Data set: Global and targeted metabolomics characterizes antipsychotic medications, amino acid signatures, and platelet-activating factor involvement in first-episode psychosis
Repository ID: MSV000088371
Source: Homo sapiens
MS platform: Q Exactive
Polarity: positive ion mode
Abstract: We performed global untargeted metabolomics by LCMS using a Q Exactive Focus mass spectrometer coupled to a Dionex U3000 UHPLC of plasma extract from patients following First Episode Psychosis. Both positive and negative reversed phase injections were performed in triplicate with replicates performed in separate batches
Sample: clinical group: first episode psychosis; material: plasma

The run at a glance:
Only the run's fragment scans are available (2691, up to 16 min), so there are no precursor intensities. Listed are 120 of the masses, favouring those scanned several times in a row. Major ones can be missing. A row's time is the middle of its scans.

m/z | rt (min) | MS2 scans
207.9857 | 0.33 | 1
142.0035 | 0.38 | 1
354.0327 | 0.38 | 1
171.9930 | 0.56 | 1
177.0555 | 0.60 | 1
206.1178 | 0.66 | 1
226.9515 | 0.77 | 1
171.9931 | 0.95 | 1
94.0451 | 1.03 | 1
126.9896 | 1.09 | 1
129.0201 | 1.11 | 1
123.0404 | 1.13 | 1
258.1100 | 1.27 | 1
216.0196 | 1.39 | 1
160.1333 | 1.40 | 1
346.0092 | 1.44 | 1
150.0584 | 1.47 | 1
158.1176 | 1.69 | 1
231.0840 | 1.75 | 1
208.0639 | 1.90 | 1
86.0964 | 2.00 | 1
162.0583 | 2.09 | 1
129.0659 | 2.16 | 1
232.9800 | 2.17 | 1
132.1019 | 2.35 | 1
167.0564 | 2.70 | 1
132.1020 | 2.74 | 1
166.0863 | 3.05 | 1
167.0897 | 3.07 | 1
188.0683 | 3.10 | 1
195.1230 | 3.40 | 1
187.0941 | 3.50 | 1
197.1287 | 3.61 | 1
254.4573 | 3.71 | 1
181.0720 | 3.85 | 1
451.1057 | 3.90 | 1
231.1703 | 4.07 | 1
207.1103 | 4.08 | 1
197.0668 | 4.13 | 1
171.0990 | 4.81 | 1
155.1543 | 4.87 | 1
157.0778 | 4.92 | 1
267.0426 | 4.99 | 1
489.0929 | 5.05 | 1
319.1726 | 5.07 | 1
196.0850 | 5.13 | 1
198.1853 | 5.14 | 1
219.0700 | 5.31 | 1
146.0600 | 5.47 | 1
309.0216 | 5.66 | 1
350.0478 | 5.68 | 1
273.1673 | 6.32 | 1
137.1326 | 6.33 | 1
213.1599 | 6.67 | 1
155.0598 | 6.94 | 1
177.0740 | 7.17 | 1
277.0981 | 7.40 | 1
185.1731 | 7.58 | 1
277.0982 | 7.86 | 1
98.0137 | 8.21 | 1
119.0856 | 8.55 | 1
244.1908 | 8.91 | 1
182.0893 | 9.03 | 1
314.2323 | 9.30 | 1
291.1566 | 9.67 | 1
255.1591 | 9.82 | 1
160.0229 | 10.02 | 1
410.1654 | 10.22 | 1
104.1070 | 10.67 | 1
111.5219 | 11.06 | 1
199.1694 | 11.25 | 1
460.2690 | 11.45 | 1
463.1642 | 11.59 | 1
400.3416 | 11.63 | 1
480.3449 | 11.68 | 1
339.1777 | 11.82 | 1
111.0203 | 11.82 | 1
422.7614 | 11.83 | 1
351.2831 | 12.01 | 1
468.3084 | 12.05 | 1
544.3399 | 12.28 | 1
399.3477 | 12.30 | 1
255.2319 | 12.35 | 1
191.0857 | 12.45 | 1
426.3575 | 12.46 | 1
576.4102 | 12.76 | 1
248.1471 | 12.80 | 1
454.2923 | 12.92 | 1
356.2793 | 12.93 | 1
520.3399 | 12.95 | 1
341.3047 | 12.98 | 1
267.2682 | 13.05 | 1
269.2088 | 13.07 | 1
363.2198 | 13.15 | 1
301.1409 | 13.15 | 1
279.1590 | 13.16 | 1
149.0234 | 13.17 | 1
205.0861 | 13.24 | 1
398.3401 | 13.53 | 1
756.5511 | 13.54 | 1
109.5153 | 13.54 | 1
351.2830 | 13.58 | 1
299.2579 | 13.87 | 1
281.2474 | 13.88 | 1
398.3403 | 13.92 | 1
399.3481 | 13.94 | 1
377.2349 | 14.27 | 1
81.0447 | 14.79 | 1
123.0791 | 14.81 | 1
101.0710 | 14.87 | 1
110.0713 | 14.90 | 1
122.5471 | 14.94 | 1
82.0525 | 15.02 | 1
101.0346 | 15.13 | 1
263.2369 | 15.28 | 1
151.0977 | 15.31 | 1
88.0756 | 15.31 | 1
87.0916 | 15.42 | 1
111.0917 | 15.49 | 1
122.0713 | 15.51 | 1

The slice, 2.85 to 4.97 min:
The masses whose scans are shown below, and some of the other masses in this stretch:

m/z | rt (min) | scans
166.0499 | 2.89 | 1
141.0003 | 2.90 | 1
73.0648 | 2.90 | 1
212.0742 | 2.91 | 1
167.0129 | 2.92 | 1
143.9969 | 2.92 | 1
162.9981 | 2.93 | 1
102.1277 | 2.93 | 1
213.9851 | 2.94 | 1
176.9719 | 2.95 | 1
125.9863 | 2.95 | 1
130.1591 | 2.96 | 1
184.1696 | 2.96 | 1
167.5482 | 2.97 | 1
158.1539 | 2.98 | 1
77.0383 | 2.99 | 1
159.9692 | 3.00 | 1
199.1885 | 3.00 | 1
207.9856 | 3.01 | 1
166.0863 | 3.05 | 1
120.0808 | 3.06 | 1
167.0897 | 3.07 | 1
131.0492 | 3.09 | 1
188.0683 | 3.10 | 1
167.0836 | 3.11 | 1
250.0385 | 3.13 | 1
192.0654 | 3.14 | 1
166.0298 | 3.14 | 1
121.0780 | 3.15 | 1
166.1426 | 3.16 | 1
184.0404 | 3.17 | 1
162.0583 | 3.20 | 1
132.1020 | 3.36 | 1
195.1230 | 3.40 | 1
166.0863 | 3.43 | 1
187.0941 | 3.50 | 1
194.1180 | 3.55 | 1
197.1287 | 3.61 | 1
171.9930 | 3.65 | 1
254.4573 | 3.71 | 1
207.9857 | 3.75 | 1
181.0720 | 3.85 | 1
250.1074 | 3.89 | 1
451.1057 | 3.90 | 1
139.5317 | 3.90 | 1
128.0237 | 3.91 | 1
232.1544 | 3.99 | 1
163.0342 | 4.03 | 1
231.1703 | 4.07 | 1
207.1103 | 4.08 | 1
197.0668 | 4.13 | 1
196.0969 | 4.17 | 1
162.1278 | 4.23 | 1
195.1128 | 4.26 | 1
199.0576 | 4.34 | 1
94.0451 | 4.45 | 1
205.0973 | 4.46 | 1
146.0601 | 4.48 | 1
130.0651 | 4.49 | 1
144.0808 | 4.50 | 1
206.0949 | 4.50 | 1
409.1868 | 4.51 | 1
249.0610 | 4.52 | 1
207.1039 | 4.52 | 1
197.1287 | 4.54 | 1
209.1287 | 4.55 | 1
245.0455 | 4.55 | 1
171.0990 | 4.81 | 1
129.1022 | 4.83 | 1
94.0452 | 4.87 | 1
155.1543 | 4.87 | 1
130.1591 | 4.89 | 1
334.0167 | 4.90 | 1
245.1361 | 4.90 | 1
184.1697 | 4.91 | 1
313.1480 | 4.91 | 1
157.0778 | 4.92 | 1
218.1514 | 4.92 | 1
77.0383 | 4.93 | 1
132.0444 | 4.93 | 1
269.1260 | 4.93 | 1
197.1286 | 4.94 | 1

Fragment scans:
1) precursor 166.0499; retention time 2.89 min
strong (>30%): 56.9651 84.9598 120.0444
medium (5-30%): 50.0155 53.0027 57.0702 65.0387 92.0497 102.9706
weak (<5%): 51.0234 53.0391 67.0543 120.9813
Tentative composition C8H8NO3+. This spectrum alone may not be enough to confirm it. Some main peaks are unassigned, so the spectrum may be mixed.

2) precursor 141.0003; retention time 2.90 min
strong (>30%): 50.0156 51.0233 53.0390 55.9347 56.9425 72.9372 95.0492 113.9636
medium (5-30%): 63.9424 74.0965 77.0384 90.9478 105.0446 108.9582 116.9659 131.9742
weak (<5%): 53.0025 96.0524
Composition C6H5O2S+; not identified further. Some main peaks are unassigned, so the spectrum may be mixed.

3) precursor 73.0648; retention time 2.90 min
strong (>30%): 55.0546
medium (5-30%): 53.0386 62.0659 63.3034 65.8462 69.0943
C4H9O+; most likely C4H8O as [M+H]+. No structure assigned.
Peak assignments: 55.0546: C4H7+ loss of H2O
Ranked candidates for C4H8O [M+H]+: 0.31 2-methylpropanal, CC(C)C=O | 0.22 Butanone, CCC(C)=O | 0.10 Isobutylene oxide, CC1(C)CO1 | 0.37 none of these

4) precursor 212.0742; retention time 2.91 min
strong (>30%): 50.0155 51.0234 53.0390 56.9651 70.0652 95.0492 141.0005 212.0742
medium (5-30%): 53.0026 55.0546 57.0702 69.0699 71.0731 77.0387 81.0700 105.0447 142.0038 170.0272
Tentative composition C10H14NO2S+.
Peak assignments: 50.0155: C4H2+• | 51.0234: C4H3+ | 53.0026: C3HO+ | 53.0390: C4H5+ | 55.0546: C4H7+ | 57.0702: C4H9+ | 69.0699: C5H9+ | 70.0652: C4H8N+ | 77.0387: C6H5+ | 81.0700: C6H9+ | 95.0492: C6H7O+ | 141.0005: C6H5O2S+ loss of C4H9N | 170.0272: C7H8NO2S+ loss of C3H6 | 212.0742: C10H14NO2S+ (precursor)
Ranked candidates for C10H13NO2S [M+H]+: 0.44 1-(benzenesulfonyl)pyrrolidine, O=S(=O)(c1ccccc1)N1CCCC1 | 0.56 none of these

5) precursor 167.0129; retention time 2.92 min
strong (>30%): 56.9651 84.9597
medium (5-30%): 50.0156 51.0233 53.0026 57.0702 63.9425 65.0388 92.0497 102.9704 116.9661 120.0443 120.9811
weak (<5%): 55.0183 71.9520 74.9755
Reads as inorganic or metal-containing ion.

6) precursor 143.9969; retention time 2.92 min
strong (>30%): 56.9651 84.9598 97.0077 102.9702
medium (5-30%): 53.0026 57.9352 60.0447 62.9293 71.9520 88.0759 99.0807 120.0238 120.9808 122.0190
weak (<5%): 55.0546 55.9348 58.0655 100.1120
Formula: undetermined. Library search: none.

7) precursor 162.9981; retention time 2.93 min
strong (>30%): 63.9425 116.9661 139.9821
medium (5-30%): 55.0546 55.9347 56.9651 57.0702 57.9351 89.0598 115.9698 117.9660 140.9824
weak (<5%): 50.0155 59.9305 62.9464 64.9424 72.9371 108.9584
Reads as inorganic or metal-containing ion.

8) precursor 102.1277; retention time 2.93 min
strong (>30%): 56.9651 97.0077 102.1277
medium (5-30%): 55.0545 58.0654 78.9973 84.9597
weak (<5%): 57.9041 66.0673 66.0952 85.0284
C6H16N+; most likely C6H15N as [M+H]+. No structure assigned. Some main peaks are unassigned, so the spectrum may be mixed.

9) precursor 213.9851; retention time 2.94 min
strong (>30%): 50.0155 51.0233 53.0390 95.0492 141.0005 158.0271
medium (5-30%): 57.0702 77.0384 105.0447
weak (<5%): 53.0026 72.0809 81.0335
Formula: undetermined. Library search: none.

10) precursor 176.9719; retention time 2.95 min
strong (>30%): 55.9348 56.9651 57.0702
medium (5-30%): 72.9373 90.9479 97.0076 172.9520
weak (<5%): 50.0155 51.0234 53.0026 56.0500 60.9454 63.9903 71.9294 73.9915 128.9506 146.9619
Reads as inorganic or metal-containing ion.

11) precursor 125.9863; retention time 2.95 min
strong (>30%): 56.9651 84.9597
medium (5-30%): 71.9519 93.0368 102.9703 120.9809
Reads as inorganic or metal-containing ion.

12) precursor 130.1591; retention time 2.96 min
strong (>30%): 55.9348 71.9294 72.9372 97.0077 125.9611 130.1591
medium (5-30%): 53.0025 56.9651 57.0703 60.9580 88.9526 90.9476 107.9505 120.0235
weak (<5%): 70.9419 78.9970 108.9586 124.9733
Tentative composition C8H20N+. This spectrum alone may not be enough to confirm it. Some main peaks are unassigned, so the spectrum may be mixed.

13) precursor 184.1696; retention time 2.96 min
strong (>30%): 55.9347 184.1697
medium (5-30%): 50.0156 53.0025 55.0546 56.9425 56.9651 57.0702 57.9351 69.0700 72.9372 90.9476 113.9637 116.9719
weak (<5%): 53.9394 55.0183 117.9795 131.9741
Composition C11H22NO+; not identified further.

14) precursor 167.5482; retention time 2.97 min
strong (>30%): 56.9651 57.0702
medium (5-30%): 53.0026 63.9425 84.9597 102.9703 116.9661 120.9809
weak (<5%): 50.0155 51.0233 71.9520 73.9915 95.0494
Reads as inorganic or metal-containing ion.

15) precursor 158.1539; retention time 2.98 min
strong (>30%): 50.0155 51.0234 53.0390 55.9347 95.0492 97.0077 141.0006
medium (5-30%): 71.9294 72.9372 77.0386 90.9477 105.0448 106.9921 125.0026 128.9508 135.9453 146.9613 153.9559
Tentative composition C9H20NO+. This spectrum alone may not be enough to confirm it. Some main peaks are unassigned, so the spectrum may be mixed.

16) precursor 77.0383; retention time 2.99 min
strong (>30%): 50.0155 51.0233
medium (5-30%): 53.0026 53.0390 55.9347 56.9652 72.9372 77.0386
[M+H-H2O]+ of C6H6O; best candidate, uncertain: Phenol, Oc1ccccc1.
Peak assignments: 50.0155: C4H2+• | 51.0233: C4H3+ loss of C2H2 | 77.0386: C6H5+ (precursor)
Ranked candidates for C6H6O [M+H-H2O]+: 0.68 Phenol, Oc1ccccc1 | 0.32 none of these

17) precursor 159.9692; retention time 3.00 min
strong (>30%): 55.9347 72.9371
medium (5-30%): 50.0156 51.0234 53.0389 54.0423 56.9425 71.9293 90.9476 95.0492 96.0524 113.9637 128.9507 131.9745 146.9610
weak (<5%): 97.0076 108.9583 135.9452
Likely iron adduct ion: FeC3H6NO3+.

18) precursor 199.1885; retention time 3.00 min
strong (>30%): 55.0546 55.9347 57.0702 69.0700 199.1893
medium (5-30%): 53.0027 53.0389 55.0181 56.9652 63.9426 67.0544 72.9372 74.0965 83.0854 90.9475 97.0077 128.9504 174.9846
Fragments with one fitting formula: 74.0965 C4H12N+. Formula: undetermined. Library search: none.

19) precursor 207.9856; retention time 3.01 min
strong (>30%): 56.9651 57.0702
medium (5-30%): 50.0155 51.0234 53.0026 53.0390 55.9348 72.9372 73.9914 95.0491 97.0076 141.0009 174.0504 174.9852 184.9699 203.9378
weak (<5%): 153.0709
Formula: undetermined. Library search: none.

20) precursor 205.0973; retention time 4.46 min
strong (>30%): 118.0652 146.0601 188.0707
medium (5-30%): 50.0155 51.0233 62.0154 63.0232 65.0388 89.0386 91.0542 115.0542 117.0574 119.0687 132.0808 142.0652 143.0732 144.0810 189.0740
Tentative: Tryptophan (C11H12N2O2, [M+H]+), NC(Cc1c[nH]c2ccccc12)C(=O)O, or a close isomer.
Peak assignments: 91.0542: C7H7+ | 115.0542: C9H7+ loss of C2H6N2O2 | 118.0652: C8H8N+ loss of C3H5NO2 | 132.0808: C9H10N+ loss of C2H3NO2 | 142.0652: C10H8N+ loss of CH5NO2 | 143.0732: C10H9N+• | 144.0810: C10H10N+ loss of CH3NO2 | 146.0601: C9H8NO+ loss of C2H5NO | 188.0707: C11H10NO2+ loss of NH3

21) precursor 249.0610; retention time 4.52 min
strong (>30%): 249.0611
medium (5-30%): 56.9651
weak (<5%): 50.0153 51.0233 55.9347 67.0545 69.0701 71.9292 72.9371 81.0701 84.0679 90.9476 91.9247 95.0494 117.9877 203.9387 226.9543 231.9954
Appears at about the same time as scan 20, and the two masses fit one molecule, C11H12N2O2, as [M+H]+ there and [M+2Na-H]+ here. Going by this scan only: Fragments with one fitting formula: 51.0233 C4H3+. Formula: undetermined. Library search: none.

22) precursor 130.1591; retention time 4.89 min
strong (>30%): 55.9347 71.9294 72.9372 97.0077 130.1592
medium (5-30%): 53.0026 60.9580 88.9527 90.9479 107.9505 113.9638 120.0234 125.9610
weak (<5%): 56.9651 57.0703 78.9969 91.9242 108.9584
Tentative composition C8H20N+. A better scan would help confirm this. Some main peaks are unassigned, so the spectrum may be mixed.

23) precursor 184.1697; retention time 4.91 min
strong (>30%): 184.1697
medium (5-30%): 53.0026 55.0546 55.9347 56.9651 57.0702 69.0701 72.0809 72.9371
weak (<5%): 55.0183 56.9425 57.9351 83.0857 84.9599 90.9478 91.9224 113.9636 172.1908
C11H22NO+; most likely C11H21NO as [M+H]+. No structure assigned.

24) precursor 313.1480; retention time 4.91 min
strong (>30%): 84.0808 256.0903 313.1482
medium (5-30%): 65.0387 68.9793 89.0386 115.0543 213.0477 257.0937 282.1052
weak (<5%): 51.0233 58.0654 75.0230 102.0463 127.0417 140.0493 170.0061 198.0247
[M+H]+ of C17H20N4S, probably Olanzapine, Cc1cc2c(s1)=Nc1ccccc1NC=2N1CCN(C)CC1. Likely class: Benzodiazepines.
Peak assignments: 51.0233: C4H3+ | 58.0654: C3H8N+ | 65.0387: C5H5+ | 68.9793: C3HS+ | 84.0808: C5H10N+ | 89.0386: C7H5+ | 115.0543: C9H7+ | 140.0493: C10H6N+ | 213.0477: C12H9N2S+ | 256.0903: C14H14N3S+ loss of C3H7N | 282.1052: C16H16N3S+ loss of CH5N | 313.1482: C17H21N4S+ (precursor)
Ranked candidates for C17H20N4S [M+H]+: 0.78 Olanzapine, Cc1cc2c(s1)=Nc1ccccc1NC=2N1CCN(C)CC1 | 0.04 CN1CCN(C2=Nc3ccccc3N(C)c3cscc32)CC1 | 0.18 none of these

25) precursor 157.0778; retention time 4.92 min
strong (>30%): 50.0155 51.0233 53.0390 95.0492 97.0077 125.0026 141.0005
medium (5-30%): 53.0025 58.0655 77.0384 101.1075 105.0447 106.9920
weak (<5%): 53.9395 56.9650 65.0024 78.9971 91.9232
Fragments with one fitting formula: 105.0447 C6H5N2+, 77.0384 C6H5+, 58.0655 C3H8N+, 53.0390 C4H5+, 51.0233 C4H3+. Formula: undetermined. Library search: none.

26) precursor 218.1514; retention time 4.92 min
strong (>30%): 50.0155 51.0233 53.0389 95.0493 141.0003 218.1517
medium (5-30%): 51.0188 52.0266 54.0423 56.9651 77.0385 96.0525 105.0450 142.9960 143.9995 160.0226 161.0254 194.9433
C12H21NNaO+; most likely C12H21NO as [M+Na]+. No structure assigned. Another ion of the same compound would help confirm this.
Peak assignments: 50.0155: C4H2+• | 51.0233: C4H3+ | 53.0389: C4H5+ | 77.0385: C6H5+ | 95.0493: C6H7O+ | 218.1517: C12H21NNaO+ (precursor)

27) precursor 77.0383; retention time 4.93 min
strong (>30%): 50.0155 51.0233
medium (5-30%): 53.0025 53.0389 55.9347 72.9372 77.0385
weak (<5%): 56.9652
[M+H-H2O]+ of C6H6O; best candidate, uncertain: Phenol, Oc1ccccc1.
Peak assignments: 50.0155: C4H2+• | 51.0233: C4H3+ loss of C2H2 | 77.0385: C6H5+ (precursor)
Ranked candidates for C6H6O [M+H-H2O]+: 0.68 Phenol, Oc1ccccc1 | 0.32 none of these

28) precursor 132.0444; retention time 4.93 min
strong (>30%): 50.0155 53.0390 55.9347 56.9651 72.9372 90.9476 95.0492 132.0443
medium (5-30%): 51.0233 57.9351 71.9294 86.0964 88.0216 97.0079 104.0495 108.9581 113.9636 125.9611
Tentative composition C8H6NO+. This spectrum alone may not be enough to confirm it. Some main peaks are unassigned, so the spectrum may be mixed.

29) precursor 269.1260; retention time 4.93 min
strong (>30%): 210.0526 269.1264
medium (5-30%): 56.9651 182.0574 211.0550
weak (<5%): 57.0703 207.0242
[M+Na]+ of C14H18N2O2, probably Hypaphorine, C[N+](C)(C)C(Cc1c[nH]c2ccccc12)C(=O)O.
Peak assignments: 182.0574: C10H9NNaO+ loss of C4H9NO | 210.0526: C11H9NNaO2+ loss of C3H9N | 269.1264: C14H18N2NaO2+ (precursor)
Ranked candidates: 0.80 Hypaphorine, C[N+](C)(C)C(Cc1c[nH]c2ccccc12)C(=O)O as [M+Na]+ | 0.07 3-(1H-indol-3-yl)-2-(propylamino)propanoic acid, CCCNC(Cc1c[nH]c2ccccc12)C(=O)O as [M+Na]+ | 0.13 none of these

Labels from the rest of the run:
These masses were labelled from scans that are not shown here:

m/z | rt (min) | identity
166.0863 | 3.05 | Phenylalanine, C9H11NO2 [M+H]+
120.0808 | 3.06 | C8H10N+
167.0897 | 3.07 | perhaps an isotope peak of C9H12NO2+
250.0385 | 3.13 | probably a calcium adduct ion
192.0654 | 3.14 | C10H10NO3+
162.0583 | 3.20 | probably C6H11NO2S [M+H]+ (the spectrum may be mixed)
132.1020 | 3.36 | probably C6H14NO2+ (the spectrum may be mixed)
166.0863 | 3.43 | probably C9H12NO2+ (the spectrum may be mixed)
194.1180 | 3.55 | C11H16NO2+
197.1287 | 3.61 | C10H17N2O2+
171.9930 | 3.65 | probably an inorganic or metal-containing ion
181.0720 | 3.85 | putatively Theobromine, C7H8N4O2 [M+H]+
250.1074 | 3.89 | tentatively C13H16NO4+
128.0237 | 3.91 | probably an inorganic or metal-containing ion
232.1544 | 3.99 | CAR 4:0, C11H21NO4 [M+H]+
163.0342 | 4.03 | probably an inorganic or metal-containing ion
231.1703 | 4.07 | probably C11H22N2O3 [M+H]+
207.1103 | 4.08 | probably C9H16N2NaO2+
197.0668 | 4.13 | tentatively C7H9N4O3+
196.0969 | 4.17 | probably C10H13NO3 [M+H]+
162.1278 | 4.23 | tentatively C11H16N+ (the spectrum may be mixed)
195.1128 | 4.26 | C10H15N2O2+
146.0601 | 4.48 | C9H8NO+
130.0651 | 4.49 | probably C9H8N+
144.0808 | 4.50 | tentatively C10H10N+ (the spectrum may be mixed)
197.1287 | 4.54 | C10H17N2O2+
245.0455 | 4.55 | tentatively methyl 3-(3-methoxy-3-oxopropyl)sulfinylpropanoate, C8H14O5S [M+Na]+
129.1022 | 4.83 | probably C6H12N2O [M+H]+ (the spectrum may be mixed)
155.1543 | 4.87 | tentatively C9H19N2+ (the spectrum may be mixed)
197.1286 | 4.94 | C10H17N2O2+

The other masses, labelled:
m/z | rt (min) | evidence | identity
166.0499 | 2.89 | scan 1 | tentatively C8H8NO3+ (the spectrum may be mixed)
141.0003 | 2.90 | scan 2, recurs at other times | probably C6H5O2S+ (the spectrum may be mixed) (perhaps background, or a peak's tail)
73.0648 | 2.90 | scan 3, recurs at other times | probably C4H8O [M+H]+ (perhaps background, or a peak's tail)
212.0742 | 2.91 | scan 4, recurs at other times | tentatively C10H14NO2S+ (perhaps background, or a peak's tail)
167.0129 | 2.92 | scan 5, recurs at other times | probably an inorganic or metal-containing ion (perhaps background, or a peak's tail)
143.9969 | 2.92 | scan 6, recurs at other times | not assigned (perhaps background, or a peak's tail)
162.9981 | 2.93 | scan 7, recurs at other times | probably an inorganic or metal-containing ion (perhaps background, or a peak's tail)
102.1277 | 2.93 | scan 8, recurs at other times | probably C6H15N [M+H]+ (the spectrum may be mixed) (perhaps background, or a peak's tail)
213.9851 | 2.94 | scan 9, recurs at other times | not assigned (perhaps background, or a peak's tail)
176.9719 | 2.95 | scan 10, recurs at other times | probably an inorganic or metal-containing ion (perhaps background, or a peak's tail)
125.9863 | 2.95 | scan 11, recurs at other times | probably an inorganic or metal-containing ion (perhaps background, or a peak's tail)
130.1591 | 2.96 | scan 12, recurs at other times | tentatively C8H20N+ (the spectrum may be mixed) (perhaps background, or a peak's tail)
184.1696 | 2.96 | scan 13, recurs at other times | probably C11H22NO+ (perhaps background, or a peak's tail)
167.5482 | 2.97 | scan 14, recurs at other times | probably an inorganic or metal-containing ion (perhaps background, or a peak's tail)
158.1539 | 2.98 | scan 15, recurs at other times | tentatively C9H20NO+ (the spectrum may be mixed) (perhaps background, or a peak's tail)
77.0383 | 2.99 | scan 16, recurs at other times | tentatively Phenol, C6H6O [M+H-H2O]+ (perhaps background, or a peak's tail)
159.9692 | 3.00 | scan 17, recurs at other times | probably an iron adduct ion (perhaps background, or a peak's tail)
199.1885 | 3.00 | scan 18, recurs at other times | not assigned (perhaps background, or a peak's tail)
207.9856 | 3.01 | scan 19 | not assigned
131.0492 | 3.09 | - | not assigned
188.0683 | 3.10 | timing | probably [M+Na]+ of the molecule that gives 166.0863 (Phenylalanine)
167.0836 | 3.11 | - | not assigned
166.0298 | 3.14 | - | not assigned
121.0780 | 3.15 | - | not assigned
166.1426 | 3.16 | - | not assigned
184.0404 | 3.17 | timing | probably [M+Na]+ of the molecule that gives 162.0583 (C6H11NO2S)
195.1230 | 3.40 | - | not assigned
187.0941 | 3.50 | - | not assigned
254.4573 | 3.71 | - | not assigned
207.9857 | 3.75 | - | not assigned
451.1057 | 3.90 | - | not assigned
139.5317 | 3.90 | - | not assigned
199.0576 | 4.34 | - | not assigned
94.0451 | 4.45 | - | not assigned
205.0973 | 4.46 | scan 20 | tentatively Tryptophan or an isomer, C11H12N2O2 [M+H]+
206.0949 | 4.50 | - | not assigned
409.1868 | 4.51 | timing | probably [2M+H]+ of the molecule that gives 205.0973 (tentatively Tryptophan or an isomer)
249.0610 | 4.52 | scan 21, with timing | probably [M+2Na-H]+ of the molecule that gives 205.0973 (tentatively Tryptophan or an isomer)
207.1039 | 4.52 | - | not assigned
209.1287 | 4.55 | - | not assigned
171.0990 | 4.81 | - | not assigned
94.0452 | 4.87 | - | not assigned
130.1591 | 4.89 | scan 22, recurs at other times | tentatively C8H20N+ (the spectrum may be mixed) (perhaps background, or a peak's tail)
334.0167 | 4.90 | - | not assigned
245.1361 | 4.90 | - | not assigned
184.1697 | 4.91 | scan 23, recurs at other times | probably C11H21NO [M+H]+ (perhaps background, or a peak's tail)
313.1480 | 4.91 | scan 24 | likely Olanzapine, C17H20N4S [M+H]+
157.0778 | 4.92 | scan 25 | not assigned
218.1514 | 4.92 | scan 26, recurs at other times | probably C12H21NO [M+Na]+ (perhaps background, or a peak's tail)
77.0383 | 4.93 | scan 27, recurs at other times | tentatively Phenol, C6H6O [M+H-H2O]+ (perhaps background, or a peak's tail)
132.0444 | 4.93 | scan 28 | tentatively C8H6NO+ (the spectrum may be mixed)
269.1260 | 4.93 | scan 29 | likely Hypaphorine, C14H18N2O2 [M+Na]+

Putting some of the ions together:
- At 3.05 min, 2 masses probably come from one molecule, Phenylalanine (C9H11NO2): 166.0863 [M+H]+ and 188.0683 [M+Na]+.
- At 3.20 min, 2 masses probably come from one molecule, C6H11NO2S: 162.0583 [M+H]+ and 184.0404 [M+Na]+.
- At 4.46 min, 3 masses probably come from one molecule, tentatively Tryptophan or an isomer (C11H12N2O2): 205.0973 [M+H]+, 249.0610 [M+2Na-H]+ and 409.1868 [2M+H]+.